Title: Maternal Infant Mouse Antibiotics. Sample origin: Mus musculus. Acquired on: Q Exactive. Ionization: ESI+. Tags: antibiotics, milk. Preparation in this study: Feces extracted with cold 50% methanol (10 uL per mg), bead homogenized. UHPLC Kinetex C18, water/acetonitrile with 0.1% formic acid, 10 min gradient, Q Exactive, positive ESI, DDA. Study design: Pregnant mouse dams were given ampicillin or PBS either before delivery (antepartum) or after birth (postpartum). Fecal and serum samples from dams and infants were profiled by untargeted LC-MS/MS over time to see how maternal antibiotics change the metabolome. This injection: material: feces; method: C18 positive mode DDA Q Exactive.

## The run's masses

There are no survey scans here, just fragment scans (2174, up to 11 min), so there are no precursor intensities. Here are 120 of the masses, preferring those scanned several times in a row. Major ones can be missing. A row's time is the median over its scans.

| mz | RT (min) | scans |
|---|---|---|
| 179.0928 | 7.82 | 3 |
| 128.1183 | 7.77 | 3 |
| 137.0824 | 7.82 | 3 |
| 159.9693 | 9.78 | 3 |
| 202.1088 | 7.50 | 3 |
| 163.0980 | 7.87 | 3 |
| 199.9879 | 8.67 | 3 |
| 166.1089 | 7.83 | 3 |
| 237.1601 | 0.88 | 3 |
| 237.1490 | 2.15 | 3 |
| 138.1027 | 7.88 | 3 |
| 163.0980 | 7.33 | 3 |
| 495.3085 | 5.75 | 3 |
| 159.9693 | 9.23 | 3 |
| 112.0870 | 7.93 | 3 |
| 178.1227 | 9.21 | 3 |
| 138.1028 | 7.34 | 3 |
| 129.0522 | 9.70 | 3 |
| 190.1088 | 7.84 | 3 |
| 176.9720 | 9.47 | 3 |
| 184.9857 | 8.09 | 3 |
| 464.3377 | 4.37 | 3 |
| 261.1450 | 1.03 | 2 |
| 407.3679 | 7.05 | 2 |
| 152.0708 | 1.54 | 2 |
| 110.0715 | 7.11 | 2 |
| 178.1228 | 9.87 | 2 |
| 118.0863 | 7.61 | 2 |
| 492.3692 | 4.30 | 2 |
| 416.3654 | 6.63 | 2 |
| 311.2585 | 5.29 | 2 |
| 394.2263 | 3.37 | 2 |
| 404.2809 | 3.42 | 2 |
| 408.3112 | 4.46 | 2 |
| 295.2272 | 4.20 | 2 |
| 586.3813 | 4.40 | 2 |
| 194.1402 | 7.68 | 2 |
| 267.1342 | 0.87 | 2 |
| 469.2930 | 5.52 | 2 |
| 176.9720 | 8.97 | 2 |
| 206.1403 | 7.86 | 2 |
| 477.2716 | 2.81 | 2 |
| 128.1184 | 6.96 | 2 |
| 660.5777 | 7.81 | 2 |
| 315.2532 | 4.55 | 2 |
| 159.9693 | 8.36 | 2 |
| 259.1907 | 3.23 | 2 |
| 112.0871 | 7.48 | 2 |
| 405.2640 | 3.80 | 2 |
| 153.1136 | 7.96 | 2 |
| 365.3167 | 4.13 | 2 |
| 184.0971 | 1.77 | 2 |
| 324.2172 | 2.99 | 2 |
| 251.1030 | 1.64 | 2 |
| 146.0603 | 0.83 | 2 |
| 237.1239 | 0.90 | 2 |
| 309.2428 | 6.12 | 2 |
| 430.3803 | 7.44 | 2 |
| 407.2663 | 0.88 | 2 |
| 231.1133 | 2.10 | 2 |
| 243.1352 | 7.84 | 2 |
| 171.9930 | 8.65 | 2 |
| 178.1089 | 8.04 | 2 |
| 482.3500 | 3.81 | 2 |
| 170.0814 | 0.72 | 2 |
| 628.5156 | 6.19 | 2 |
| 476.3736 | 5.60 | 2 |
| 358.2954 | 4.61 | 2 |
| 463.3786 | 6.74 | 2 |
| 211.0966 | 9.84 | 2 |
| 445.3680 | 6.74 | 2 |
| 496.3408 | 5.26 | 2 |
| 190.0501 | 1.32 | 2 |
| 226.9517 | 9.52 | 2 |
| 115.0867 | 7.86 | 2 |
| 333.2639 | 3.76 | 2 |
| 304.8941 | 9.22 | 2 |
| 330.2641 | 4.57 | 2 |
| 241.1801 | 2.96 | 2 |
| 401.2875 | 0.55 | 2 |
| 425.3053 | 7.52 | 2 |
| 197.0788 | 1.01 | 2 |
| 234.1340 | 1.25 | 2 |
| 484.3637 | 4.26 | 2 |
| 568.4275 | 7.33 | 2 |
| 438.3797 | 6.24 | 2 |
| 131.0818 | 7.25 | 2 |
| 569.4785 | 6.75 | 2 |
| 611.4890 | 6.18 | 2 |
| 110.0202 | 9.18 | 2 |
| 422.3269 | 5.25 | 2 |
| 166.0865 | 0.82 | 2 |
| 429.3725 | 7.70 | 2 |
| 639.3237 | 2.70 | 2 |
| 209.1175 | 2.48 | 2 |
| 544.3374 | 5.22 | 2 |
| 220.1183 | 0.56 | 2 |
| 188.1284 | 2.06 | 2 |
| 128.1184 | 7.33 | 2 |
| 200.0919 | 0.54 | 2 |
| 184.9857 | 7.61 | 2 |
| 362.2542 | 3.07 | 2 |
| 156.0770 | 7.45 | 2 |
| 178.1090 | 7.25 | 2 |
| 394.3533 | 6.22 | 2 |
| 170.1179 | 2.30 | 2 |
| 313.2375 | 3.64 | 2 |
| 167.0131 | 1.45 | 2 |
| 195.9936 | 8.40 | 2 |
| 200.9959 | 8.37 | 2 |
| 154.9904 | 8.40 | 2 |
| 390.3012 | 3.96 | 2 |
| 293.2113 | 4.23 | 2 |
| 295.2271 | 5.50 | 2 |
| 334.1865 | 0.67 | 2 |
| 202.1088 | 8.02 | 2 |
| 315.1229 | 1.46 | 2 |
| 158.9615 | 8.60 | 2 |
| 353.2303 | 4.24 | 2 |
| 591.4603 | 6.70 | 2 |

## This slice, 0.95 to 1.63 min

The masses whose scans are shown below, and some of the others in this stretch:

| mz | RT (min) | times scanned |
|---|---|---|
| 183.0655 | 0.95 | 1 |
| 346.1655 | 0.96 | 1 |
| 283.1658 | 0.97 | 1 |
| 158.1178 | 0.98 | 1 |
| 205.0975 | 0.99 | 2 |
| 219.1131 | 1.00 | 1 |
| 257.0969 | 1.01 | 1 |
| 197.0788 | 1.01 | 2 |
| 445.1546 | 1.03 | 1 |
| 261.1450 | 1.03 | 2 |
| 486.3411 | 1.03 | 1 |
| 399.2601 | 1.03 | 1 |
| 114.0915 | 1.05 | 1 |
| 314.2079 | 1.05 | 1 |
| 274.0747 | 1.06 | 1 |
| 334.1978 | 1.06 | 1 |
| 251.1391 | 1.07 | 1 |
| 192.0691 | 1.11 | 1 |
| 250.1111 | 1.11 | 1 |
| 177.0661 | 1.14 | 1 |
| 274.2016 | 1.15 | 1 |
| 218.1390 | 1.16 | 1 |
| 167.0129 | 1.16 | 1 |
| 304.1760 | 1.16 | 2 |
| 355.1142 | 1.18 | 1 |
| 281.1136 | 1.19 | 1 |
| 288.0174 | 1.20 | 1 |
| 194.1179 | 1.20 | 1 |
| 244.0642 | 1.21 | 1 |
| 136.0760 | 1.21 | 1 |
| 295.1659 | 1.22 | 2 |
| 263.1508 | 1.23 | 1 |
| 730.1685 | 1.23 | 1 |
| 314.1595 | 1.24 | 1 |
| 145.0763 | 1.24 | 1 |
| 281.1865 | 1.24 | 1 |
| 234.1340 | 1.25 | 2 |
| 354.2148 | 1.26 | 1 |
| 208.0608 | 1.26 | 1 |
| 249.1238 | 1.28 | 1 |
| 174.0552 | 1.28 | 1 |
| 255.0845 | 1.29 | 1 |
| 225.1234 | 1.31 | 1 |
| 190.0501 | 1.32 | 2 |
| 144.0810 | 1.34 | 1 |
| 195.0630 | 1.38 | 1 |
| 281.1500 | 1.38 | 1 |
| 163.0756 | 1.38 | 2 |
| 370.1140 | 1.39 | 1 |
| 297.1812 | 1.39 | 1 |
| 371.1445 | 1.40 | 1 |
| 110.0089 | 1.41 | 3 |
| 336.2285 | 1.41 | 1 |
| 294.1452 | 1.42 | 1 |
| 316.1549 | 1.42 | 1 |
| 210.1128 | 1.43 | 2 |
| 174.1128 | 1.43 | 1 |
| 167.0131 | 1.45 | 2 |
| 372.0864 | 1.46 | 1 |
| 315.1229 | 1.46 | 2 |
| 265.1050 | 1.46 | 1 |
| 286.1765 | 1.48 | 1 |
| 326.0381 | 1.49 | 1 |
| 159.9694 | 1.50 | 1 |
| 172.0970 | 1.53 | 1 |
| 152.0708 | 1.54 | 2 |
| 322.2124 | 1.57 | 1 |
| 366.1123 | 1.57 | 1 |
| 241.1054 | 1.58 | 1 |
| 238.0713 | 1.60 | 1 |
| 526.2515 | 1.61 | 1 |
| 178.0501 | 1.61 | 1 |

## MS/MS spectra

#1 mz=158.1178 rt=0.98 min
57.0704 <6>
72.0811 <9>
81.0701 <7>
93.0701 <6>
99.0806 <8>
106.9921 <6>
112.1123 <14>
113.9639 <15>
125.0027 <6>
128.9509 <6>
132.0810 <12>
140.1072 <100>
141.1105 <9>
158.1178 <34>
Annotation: The ion is C8H16NO2+.
Peak formulas, by exact mass:
- 158.1178 C8H16NO2+ precursor
- 140.1072 C8H14NO+ (H2O lost)
- 112.1123 C7H14N+ (CH2O2 lost)
- 99.0806 C6H11O+ (C2H5NO lost)
- 93.0701 C7H9+
- 81.0701 C6H9+ (C2H7NO2 lost)
- 72.0811 C4H10N+ (C4H6O2 lost)
- 57.0704 C4H9+ (C4H7NO2 lost)

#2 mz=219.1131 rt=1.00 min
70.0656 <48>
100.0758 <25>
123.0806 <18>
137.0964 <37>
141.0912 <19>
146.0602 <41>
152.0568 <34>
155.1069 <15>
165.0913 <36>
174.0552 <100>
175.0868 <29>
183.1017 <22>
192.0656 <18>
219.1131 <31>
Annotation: C12H15N2O2+; most likely C12H14N2O2 as [M+H]+. No structure assigned.
Peak formulas, by exact mass:
- 219.1131 C12H15N2O2+ precursor
- 175.0868 C10H11N2O+ (C2H4O lost)
- 174.0552 C10H8NO2+ (C2H7N lost)
- 165.0913 C10H13O2+ (C2H2N2 lost)
- 146.0602 C9H8NO+ (C3H7NO lost)
- 141.0912 C8H13O2+ (C4H2N2 lost)
- 137.0964 C9H13O+ (C3H2N2O lost)
- 123.0806 C8H11O+ (C4H4N2O lost)
- 100.0758 C5H10NO+ (C7H5NO lost)
- 70.0656 C4H8N+ (C8H7NO2 lost)

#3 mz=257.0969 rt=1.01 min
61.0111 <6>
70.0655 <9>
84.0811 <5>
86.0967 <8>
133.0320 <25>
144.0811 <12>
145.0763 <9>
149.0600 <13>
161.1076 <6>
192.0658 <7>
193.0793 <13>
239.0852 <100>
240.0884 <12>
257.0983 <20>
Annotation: The ion is C11H17N2O3S+.
Peak formulas, by exact mass:
- 257.0983 C11H17N2O3S+ precursor
- 239.0852 C11H15N2O2S+ (H2O lost)
- 193.0793 C10H13N2S+ (CH2O2 + H2O lost)
- 192.0658 C10H10NO3+
- 161.1076 C10H13N2+ (CH4O3S lost)
- 149.0600 C9H9O2+ (C2H8N2OS lost)
- 145.0763 C9H9N2+
- 144.0811 C10H10N+
- 133.0320 C5H9O2S+ (C6H8N2O lost)
- 86.0967 C5H12N+ (C6H5NO3S lost)
- 84.0811 C5H10N+ (C6H7NO3S lost)
- 70.0655 C4H8N+ (C7H9NO3S lost)
- 61.0111 C2H5S+ (C9H12N2O3 lost)

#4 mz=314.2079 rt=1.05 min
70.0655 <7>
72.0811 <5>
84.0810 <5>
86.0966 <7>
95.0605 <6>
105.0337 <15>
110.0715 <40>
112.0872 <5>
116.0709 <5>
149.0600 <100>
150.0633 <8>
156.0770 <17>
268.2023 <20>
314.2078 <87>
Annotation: C15H28N3O4+; most likely C15H27N3O4 as [M+H]+. No structure assigned.
Candidates for C15H27N3O4 [M+H]+, with the chance of each:
- Val-Val-Pro, CC(C)C(N)C(=O)NC(C(=O)N1CCCC1C(=O)O)C(C)C 0.28
- not listed 0.72
Peak formulas, by exact mass:
- 314.2078 C15H28N3O4+ precursor
- 268.2023 C14H26N3O2+ (CH2O2 lost)
- 156.0770 C6H10N3O2+ (C9H18O2 lost)
- 149.0600 C9H9O2+
- 116.0709 C5H10NO2+ (C10H18N2O2 lost)
- 112.0872 C5H10N3+
- 110.0715 C5H8N3+
- 105.0337 C7H5O+
- 95.0605 C5H7N2+
- 86.0966 C5H12N+
- 84.0810 C5H10N+
- 72.0811 C4H10N+
- 70.0655 C4H8N+

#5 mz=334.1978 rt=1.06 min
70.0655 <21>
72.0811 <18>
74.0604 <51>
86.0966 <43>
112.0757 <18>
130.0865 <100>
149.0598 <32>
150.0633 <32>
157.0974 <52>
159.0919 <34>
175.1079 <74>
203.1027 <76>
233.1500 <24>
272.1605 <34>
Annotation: Tentatively Thr-Thr-Leu, CC(C)CC(NC(=O)C(NC(=O)C(N)C(C)O)C(C)O)C(=O)O or a related isomer (C14H27N3O6, [M+H]+).
Candidates for C14H27N3O6 [M+H]+, with the chance of each:
- Thr-Thr-Leu, CC(C)CC(NC(=O)C(NC(=O)C(N)C(C)O)C(C)O)C(=O)O 0.15
- Thr-Thr-Ile, CCC(C)C(NC(=O)C(NC(=O)C(N)C(C)O)C(C)O)C(=O)O 0.11
- not listed 0.74
Peak formulas, by exact mass:
- 272.1605 C12H22N3O4+ (C2H6O2 lost)
- 233.1500 C10H21N2O4+ (C4H7NO2 lost)
- 203.1027 C8H15N2O4+ (C6H13NO2 lost)
- 175.1079 C7H15N2O3+ (C7H13NO3 lost)
- 159.0919 C10H11N2+
- 157.0974 C7H13N2O2+ (C7H15NO4 lost)
- 149.0598 C9H9O2+
- 130.0865 C6H12NO2+
- 112.0757 C6H10NO+
- 86.0966 C5H12N+
- 74.0604 C3H8NO+
- 72.0811 C4H10N+
- 70.0655 C4H8N+

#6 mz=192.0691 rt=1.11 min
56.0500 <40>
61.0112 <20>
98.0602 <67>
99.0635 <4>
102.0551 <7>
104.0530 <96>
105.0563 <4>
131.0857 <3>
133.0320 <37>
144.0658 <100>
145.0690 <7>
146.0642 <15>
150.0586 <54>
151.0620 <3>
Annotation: C7H13NO3S, seen as [M+H]+. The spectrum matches N-acetyl-dl-methionine, CSCCC(NC(C)=O)C(=O)O (MSI level 2). Could also be CCCC(=O)NC(CS)C(=O)O.
Peak formulas, by exact mass:
- 150.0586 C5H12NO2S+ (C2H2O lost)
- 146.0642 C6H12NOS+ (CH2O2 lost)
- 144.0658 C6H10NO3+ (CH4S lost)
- 133.0320 C5H9O2S+ (C2H5NO lost)
- 104.0530 C4H10NS+ (C3H4O3 lost)
- 102.0551 C4H8NO2+ (C3H6OS lost)
- 98.0602 C5H8NO+ (C2H6O2S lost)
- 61.0112 C2H5S+ (C5H9NO3 lost)
- 56.0500 C3H6N+ (C4H8O3S lost)

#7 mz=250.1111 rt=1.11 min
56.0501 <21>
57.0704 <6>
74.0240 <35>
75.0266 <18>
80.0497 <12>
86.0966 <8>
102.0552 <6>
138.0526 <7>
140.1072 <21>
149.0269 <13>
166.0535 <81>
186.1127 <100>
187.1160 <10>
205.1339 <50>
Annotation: C10H20NO4S+; most likely C10H19NO4S as [M+H]+. No structure assigned.
Candidates for C10H19NO4S [M+H]+, with the chance of each:
- CCCCC(=O)NC(CCS(C)=O)C(=O)O (in silico) 0.12
- not listed 0.88
Peak formulas, by exact mass:
- 186.1127 C9H16NO3+ (CH4OS lost)
- 166.0535 C5H12NO3S+ (C5H8O lost)
- 149.0269 C5H9O3S+ (C5H11NO lost)
- 140.1072 C8H14NO+ (C2H6O3S lost)
- 102.0552 C4H8NO2+ (C6H12O2S lost)
- 86.0966 C5H12N+ (C5H8O4S lost)
- 80.0497 C5H6N+
- 75.0266 C3H7S+ (C7H13NO4 lost)
- 74.0240 C2H4NO2+ (C8H16O2S lost)
- 57.0704 C4H9+ (C6H11NO4S lost)
- 56.0501 C3H6N+ (C7H14O4S lost)

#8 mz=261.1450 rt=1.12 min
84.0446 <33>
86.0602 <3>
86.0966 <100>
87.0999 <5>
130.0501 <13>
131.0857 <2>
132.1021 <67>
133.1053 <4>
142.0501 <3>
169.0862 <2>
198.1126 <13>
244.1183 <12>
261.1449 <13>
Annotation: C11H20N2O5, seen as [M+H]+. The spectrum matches gamma-Glutamylleucine, CC(C)CC(N=C(O)CCC(N)C(=O)O)C(=O)O (MSI level 2). No standard was run, so an isomer is possible.
Peak formulas, by exact mass:
- 261.1449 C11H21N2O5+ precursor
- 244.1183 C11H18NO5+ (NH3 lost)
- 198.1126 C10H16NO3+ (CH5NO2 lost)
- 169.0862 C9H13O3+ (C2H8N2O2 lost)
- 142.0501 C6H8NO3+ (C5H13NO2 lost)
- 132.1021 C6H14NO2+ (C5H7NO3 lost)
- 130.0501 C5H8NO3+ (C6H13NO2 lost)
- 86.0966 C5H12N+ (C6H9NO5 lost)
- 86.0602 C4H8NO+ (C7H13NO4 lost)
- 84.0446 C4H6NO+ (C7H15NO4 lost)

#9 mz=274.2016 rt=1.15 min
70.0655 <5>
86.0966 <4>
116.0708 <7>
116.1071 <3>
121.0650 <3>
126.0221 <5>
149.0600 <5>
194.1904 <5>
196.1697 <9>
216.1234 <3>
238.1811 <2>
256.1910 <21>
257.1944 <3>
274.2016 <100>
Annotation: C14H28NO4+; most likely C14H27NO4 as [M+H]+. No structure assigned.
Candidates for C14H27NO4 [M+H]+, with the chance of each:
- CC1NC(CCCCCC(O)CC(=O)O)CCC1O (in silico) 0.12
- CCCC(O)CC1CCCC(CC(O)CC(=O)O)N1 (in silico) 0.03
- not listed 0.85
Peak formulas, by exact mass:
- 274.2016 C14H28NO4+ precursor
- 256.1910 C14H26NO3+ (H2O lost)
- 238.1811 C14H24NO2+ (2 H2O lost)
- 216.1234 C10H18NO4+ (C4H10 lost)
- 196.1697 C12H22NO+ (C2H6O3 lost)
- 194.1904 C13H24N+ (CH4O4 lost)
- 149.0600 C9H9O2+
- 121.0650 C8H9O+
- 116.1071 C6H14NO+ (C8H14O3 lost)
- 116.0708 C5H10NO2+ (C9H18O2 lost)
- 86.0966 C5H12N+ (C9H16O4 lost)
- 70.0655 C4H8N+

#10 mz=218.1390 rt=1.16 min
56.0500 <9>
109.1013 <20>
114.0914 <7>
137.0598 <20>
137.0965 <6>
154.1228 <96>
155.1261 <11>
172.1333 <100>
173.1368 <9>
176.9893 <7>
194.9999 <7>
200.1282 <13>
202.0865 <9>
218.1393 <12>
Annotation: The ion is C10H20NO4+.
Peak formulas, by exact mass:
- 218.1393 C10H20NO4+ precursor
- 200.1282 C10H18NO3+ (H2O lost)
- 172.1333 C9H18NO2+ (CH2O2 lost)
- 154.1228 C9H16NO+ (CH2O2 + H2O lost)
- 137.0965 C9H13O+
- 137.0598 C8H9O2+
- 114.0914 C6H12NO+ (C4H8O3 lost)
- 109.1013 C8H13+ (C2H7NO4 lost)
- 56.0500 C3H6N+ (C7H14O4 lost)

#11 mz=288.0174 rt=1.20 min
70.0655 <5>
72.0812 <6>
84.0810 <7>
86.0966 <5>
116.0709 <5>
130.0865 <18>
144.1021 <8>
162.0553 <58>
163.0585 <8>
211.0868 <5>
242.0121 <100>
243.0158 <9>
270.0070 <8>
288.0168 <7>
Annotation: C10H10NO7S+; most likely C10H9NO7S as [M+H]+. No structure assigned.
Candidates for C10H9NO7S [M+H]+, with the chance of each:
- O=C(O)CC1C(=O)Nc2ccc(OS(=O)(=O)O)cc21 (in silico) 0.11
- not listed 0.89
Peak formulas, by exact mass:
- 288.0168 C10H10NO7S+ precursor
- 270.0070 C10H8NO6S+ (H2O lost)
- 242.0121 C9H8NO5S+ (CH2O2 lost)
- 162.0553 C9H8NO2+ (CH2O5S lost)

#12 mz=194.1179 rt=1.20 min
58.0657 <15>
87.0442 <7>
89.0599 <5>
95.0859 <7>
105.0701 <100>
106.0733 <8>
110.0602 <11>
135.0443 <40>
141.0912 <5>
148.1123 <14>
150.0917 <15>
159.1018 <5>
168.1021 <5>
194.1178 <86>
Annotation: The ion is C11H16NO2+.
Peak formulas, by exact mass:
- 194.1178 C11H16NO2+ precursor
- 168.1021 C9H14NO2+ (C2H2 lost)
- 150.0917 C9H12NO+ (C2H4O lost)
- 148.1123 C10H14N+ (CH2O2 lost)
- 141.0912 C8H13O2+ (C3H3N lost)
- 135.0443 C8H7O2+ (C3H9N lost)
- 110.0602 C6H8NO+ (C5H8O lost)
- 105.0701 C8H9+ (C3H7NO2 lost)
- 95.0859 C7H11+ (C4H5NO2 lost)
- 87.0442 C4H7O2+ (C7H9N lost)
- 58.0657 C3H8N+ (C8H8O2 lost)

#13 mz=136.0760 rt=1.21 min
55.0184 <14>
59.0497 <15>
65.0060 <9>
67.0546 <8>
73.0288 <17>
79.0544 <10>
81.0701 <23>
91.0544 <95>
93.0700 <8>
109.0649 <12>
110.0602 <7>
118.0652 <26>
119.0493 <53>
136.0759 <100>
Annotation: The ion is C8H10NO+.
Peak formulas, by exact mass:
- 136.0759 C8H10NO+ precursor
- 119.0493 C8H7O+ (NH3 lost)
- 118.0652 C8H8N+ (H2O lost)
- 110.0602 C6H8NO+ (C2H2 lost)
- 109.0649 C7H9O+ (HCN lost)
- 93.0700 C7H9+ (HNCO lost)
- 91.0544 C7H7+ (CH3NO lost)
- 81.0701 C6H9+ (C2HNO lost)
- 79.0544 C6H7+ (C2H3NO lost)
- 67.0546 C5H7+ (C3H3NO lost)
- 59.0497 C3H7O+ (C5H3N lost)
- 55.0184 C3H3O+ (C5H7N lost)

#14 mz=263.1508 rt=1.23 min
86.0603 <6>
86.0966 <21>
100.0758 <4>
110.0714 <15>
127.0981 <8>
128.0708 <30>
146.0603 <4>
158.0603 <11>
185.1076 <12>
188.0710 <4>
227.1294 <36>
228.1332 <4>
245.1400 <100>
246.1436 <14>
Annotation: Losses from the precursor: H2O to 245.1400, 2 H2O to 227.1294. Candidate ion formulas, none certain: C13H19N4O2+, score 0.87. The first would be C13H18N4O2 as [M+H]+. Under C13H19N4O2+: assigned product ions: 245.1400 C13H17N4O+, 227.1294 C13H15N4+, 188.0710 C11H10NO2+, 185.1076 C12H13N2+, 158.0603 C10H8NO+, 128.0708 C6H10NO2+, 127.0981 C5H11N4+, 110.0714 C5H8N3+, 100.0758 C5H10NO+, 86.0966 C5H12N+, 86.0603 C4H8NO+.

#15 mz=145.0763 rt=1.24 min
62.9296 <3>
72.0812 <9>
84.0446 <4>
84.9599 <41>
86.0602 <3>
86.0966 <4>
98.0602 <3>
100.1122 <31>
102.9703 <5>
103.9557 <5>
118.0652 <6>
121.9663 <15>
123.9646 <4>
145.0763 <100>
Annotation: Best ion formula, uncertain: C9H9N2+. This spectrum alone may not be enough to confirm it.

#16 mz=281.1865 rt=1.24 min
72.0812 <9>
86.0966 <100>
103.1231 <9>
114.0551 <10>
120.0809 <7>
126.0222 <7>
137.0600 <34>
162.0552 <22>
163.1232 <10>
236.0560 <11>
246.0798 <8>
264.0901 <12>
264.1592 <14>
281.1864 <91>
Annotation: C15H25N2O3+; most likely C15H24N2O3 as [M+H]+. No structure assigned.
Candidates for C15H24N2O3 [M+H]+, with the chance of each:
- COc1cc(CCC(=O)NCCCCCN)ccc1O (in silico) 0.19
- not listed 0.81
Peak formulas, by exact mass:
- 281.1864 C15H25N2O3+ precursor
- 264.1592 C15H22NO3+ (NH3 lost)
- 163.1232 C10H15N2+ (C5H10O3 lost)
- 137.0600 C8H9O2+ (C7H16N2O lost)
- 120.0809 C8H10N+ (C7H15NO3 lost)
- 114.0551 C5H8NO2+ (C10H17NO lost)
- 103.1231 C5H15N2+ (C10H10O3 lost)
- 86.0966 C5H12N+ (C10H13NO3 lost)
- 72.0812 C4H10N+

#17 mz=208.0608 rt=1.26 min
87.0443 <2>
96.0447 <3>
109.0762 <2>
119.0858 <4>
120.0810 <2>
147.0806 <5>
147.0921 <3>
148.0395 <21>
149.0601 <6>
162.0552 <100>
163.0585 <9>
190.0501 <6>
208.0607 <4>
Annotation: The ion is C10H10NO4+.
Peak formulas, by exact mass:
- 208.0607 C10H10NO4+ precursor
- 190.0501 C10H8NO3+ (H2O lost)
- 162.0552 C9H8NO2+ (CH2O2 lost)
- 149.0601 C9H9O2+ (CHNO2 lost)
- 148.0395 C8H6NO2+ (C2H4O2 lost)

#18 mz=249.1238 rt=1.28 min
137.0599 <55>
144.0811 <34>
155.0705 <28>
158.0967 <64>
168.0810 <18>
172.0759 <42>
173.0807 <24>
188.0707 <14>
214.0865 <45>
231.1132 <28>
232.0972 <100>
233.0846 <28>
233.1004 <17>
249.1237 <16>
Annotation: The ion is C13H17N2O3+.
Peak formulas, by exact mass:
- 249.1237 C13H17N2O3+ precursor
- 232.0972 C13H14NO3+ (NH3 lost)
- 231.1132 C13H15N2O2+ (H2O lost)
- 214.0865 C13H12NO2+ (H2O + NH3 lost)
- 188.0707 C11H10NO2+ (C2H7NO lost)
- 172.0759 C11H10NO+ (C2H7NO2 lost)
- 168.0810 C12H10N+
- 158.0967 C11H12N+ (C2H5NO3 lost)
- 155.0705 C8H11O3+ (C5H6N2 lost)
- 144.0811 C10H10N+ (C3H7NO3 lost)
- 137.0599 C8H9O2+ (C5H8N2O lost)

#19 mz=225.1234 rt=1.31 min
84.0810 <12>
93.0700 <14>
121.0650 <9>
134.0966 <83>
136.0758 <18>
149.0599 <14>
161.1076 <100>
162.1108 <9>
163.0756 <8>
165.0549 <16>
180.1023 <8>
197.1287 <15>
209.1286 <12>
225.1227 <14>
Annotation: C11H17N2O3+; most likely C11H16N2O3 as [M+H]+. No structure assigned.
Candidates for C11H16N2O3 [M+H]+, with the chance of each:
- 2-amino-6-(2-formylpyrrol-1-yl)hexanoic acid, NC(CCCCn1cccc1C=O)C(=O)O 0.20
- O=CNC(CCCCn1cccc1)C(=O)O (in silico) 0.05
- not listed 0.75
Peak formulas, by exact mass:
- 225.1227 C11H17N2O3+ precursor
- 197.1287 C10H17N2O2+ (CO lost)
- 180.1023 C10H14NO2+ (CH3NO lost)
- 165.0549 C9H9O3+ (C2H8N2 lost)
- 163.0756 C10H11O2+ (CH6N2O lost)
- 161.1076 C10H13N2+ (CH2O2 + H2O lost)
- 149.0599 C9H9O2+ (C2H8N2O lost)
- 136.0758 C8H10NO+ (C3H7NO2 lost)
- 134.0966 C9H12N+ (C2H5NO3 lost)
- 121.0650 C8H9O+ (C3H8N2O2 lost)
- 93.0700 C7H9+ (C4H8N2O3 lost)
- 84.0810 C5H10N+ (C6H7NO3 lost)

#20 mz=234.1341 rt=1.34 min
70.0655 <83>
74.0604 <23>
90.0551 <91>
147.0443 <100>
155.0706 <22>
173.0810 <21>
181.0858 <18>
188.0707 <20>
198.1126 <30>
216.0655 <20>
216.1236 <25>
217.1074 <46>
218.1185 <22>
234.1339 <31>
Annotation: C10H20NO5+; most likely C10H19NO5 as [M+H]+. No structure assigned.
Candidates for C10H19NO5 [M+H]+, with the chance of each:
- CC(O)C(C)(C)C(O)C(=O)NCCC(=O)O 0.26
- not listed 0.74
Peak formulas, by exact mass:
- 234.1339 C10H20NO5+ precursor
- 217.1074 C10H17O5+ (NH3 lost)
- 216.1236 C10H18NO4+ (H2O lost)
- 198.1126 C10H16NO3+ (2 H2O lost)
- 181.0858 C10H13O3+ (2 H2O + NH3 lost)
- 173.0810 C8H13O4+ (C2H7NO lost)
- 155.0706 C8H11O3+
- 90.0551 C3H8NO2+ (C7H12O3 lost)
- 74.0604 C3H8NO+ (C7H12O4 lost)
- 70.0655 C4H8N+ (C6H12O5 lost)

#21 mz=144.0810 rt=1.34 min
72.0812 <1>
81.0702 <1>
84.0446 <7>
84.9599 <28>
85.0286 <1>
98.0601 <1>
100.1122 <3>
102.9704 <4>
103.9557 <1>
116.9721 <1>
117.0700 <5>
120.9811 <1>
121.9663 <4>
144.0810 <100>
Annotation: Best ion formula, uncertain: C10H10N+.

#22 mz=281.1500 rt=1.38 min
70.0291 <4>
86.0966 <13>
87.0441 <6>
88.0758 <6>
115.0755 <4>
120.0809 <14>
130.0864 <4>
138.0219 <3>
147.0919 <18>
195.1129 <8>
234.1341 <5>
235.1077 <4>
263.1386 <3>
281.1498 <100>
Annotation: Best ion formula, uncertain: C14H21N2O4+.
Peak formulas, by exact mass:
- 281.1498 C14H21N2O4+ precursor
- 263.1386 C14H19N2O3+ (H2O lost)
- 235.1077 C12H15N2O3+ (C2H6O lost)
- 195.1129 C10H15N2O2+ (C4H6O2 lost)
- 147.0919 C9H11N2+ (C5H10O4 lost)
- 130.0864 C6H12NO2+ (C8H9NO2 lost)
- 120.0809 C8H10N+ (C6H11NO4 lost)
- 115.0755 C6H11O2+ (C8H10N2O2 lost)
- 88.0758 C4H10NO+ (C10H11NO3 lost)
- 87.0441 C4H7O2+ (C10H14N2O2 lost)
- 86.0966 C5H12N+ (C9H9NO4 lost)
- 70.0291 C3H4NO+

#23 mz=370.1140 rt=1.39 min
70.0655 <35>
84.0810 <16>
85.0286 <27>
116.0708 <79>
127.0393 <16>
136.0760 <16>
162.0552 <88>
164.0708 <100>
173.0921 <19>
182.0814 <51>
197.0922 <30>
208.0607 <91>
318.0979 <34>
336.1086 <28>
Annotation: Best ion formula, uncertain: C16H20NO9+.
Peak formulas, by exact mass:
- 208.0607 C10H10NO4+ (C6H10O5 lost)
- 182.0814 C9H12NO3+ (C7H8O6 lost)
- 164.0708 C9H10NO2+
- 162.0552 C9H8NO2+
- 136.0760 C8H10NO+
- 127.0393 C6H7O3+
- 116.0708 C5H10NO2+
- 85.0286 C4H5O2+
- 84.0810 C5H10N+
- 70.0655 C4H8N+

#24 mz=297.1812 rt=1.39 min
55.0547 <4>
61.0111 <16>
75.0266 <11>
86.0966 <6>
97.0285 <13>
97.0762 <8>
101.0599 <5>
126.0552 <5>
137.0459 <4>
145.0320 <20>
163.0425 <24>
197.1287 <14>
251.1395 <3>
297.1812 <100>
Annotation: Best ion formula, uncertain: C15H25N2O4+. This scan alone may not settle the call.

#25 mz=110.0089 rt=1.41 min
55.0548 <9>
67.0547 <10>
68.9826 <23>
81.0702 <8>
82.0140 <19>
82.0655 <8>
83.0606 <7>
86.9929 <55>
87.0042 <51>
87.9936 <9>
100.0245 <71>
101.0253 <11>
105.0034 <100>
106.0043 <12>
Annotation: Reads as magnesium adduct ion (MgC3H4NO2+).

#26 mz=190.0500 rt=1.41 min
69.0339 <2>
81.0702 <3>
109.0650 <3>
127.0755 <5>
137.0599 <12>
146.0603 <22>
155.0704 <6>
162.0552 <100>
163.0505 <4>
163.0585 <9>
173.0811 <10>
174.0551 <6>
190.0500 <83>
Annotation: C10H8NO3+; most likely C10H7NO3 as [M+H]+. No structure assigned. This scan alone may not settle the call.
Peak formulas, by exact mass:
- 190.0500 C10H8NO3+ precursor
- 162.0552 C9H8NO2+ (CO lost)
- 146.0603 C9H8NO+ (CO2 lost)

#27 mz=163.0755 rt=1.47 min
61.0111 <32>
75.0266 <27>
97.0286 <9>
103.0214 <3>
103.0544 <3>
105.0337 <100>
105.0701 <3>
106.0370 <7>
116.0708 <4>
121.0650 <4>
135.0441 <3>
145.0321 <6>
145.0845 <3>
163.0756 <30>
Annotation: C10H11O2+; most likely C10H10O2 as [M+H]+. No structure assigned.
Candidates, with the chance of each:
- Allyl benzoate, C=CCOC(=O)c1ccccc1 as [M+H]+ 0.13
- Benzoylacetone, CC(=O)CC(=O)c1ccccc1 as [M+H]+ 0.08
- CC(C)C(=O)c1ccc(O)c(O)c1 as [M+H-H2O]+ 0.07
- not listed 0.72
Peak formulas, by exact mass:
- 163.0756 C10H11O2+ precursor
- 105.0337 C7H5O+ (C3H6O lost)
- 97.0286 C5H5O2+ (C5H6 lost)

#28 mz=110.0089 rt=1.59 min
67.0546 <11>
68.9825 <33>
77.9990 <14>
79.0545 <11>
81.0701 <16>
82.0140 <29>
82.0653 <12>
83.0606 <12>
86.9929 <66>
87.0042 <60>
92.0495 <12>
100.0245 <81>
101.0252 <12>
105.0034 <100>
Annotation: Reads as magnesium adduct ion (MgC3H4NO2+).

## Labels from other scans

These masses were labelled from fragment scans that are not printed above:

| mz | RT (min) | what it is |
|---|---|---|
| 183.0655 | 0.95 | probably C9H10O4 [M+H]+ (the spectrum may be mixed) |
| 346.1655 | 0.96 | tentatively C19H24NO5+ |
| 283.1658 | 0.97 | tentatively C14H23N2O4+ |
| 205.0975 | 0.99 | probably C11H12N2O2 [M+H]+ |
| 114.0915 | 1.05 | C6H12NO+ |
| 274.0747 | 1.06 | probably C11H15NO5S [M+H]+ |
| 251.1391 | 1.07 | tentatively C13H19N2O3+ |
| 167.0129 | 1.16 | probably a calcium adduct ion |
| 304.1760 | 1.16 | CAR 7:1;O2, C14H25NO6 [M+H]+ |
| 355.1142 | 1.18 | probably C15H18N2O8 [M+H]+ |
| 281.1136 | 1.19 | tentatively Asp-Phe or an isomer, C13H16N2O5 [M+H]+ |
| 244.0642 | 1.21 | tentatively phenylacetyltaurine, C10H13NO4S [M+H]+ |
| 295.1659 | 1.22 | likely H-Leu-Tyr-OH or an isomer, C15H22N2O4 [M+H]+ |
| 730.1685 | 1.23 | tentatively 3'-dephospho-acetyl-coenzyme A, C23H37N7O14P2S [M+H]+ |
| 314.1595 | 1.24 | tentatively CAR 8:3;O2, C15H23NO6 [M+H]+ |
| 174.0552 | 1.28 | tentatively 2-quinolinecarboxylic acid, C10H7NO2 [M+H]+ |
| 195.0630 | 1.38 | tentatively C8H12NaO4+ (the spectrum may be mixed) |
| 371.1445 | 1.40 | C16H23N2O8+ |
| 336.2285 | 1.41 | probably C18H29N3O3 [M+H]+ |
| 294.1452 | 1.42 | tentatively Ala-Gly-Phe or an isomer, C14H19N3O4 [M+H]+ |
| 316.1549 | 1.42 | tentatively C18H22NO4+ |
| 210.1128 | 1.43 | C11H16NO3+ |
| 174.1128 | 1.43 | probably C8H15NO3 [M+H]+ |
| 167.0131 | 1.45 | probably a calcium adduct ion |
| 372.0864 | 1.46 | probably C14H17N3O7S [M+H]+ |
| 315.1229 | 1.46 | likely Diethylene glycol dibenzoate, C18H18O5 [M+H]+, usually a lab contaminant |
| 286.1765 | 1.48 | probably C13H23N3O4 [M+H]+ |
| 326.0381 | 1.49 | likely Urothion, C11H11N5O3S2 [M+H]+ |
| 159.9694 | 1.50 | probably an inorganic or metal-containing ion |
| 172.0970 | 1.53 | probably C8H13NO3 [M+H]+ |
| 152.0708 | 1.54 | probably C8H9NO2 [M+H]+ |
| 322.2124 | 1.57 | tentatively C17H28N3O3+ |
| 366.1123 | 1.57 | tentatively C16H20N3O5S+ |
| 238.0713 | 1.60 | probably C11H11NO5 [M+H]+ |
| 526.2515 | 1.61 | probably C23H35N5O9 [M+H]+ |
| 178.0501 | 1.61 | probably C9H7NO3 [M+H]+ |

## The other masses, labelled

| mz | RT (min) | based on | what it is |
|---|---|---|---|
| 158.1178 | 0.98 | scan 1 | C8H16NO2+ |
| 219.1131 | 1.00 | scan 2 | probably C12H14N2O2 [M+H]+ |
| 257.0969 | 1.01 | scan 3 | C11H17N2O3S+ |
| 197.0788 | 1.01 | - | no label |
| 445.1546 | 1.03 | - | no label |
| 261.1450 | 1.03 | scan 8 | putatively gamma-Glutamylleucine or an isomer, C11H20N2O5 [M+H]+ |
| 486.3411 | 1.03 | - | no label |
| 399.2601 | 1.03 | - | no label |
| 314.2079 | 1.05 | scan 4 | probably C15H27N3O4 [M+H]+ |
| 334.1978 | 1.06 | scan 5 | tentatively Thr-Thr-Leu or an isomer, C14H27N3O6 [M+H]+ |
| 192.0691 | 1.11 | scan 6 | putatively N-acetyl-dl-methionine or an isomer, C7H13NO3S [M+H]+ |
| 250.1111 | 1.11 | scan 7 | probably C10H19NO4S [M+H]+ |
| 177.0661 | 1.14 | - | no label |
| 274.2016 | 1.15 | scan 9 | probably C14H27NO4 [M+H]+ |
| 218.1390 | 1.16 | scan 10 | C10H20NO4+ |
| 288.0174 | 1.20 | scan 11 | probably C10H9NO7S [M+H]+ |
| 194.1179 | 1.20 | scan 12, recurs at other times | C11H16NO2+ (perhaps background, or a peak's tail) |
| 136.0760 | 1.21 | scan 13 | C8H10NO+ |
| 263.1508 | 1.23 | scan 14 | no label |
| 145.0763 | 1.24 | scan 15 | tentatively C9H9N2+ |
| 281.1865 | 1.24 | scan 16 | probably C15H24N2O3 [M+H]+ |
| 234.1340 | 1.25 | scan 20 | probably C10H19NO5 [M+H]+ |
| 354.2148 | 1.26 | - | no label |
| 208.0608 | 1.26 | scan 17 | C10H10NO4+ |
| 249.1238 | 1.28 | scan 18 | C13H17N2O3+ |
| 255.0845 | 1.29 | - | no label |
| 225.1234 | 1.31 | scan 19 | probably C11H16N2O3 [M+H]+ |
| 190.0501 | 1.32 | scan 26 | probably C10H7NO3 [M+H]+ |
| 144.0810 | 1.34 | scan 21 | tentatively C10H10N+ |
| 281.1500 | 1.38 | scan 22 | tentatively C14H21N2O4+ |
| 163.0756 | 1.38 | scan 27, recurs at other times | probably C10H10O2 [M+H]+ (perhaps background, or a peak's tail) |
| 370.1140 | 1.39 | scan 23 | tentatively C16H20NO9+ |
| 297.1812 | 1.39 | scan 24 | tentatively C15H25N2O4+ |
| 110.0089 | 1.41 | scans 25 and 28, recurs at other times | probably a magnesium adduct ion (perhaps background, or a peak's tail) |
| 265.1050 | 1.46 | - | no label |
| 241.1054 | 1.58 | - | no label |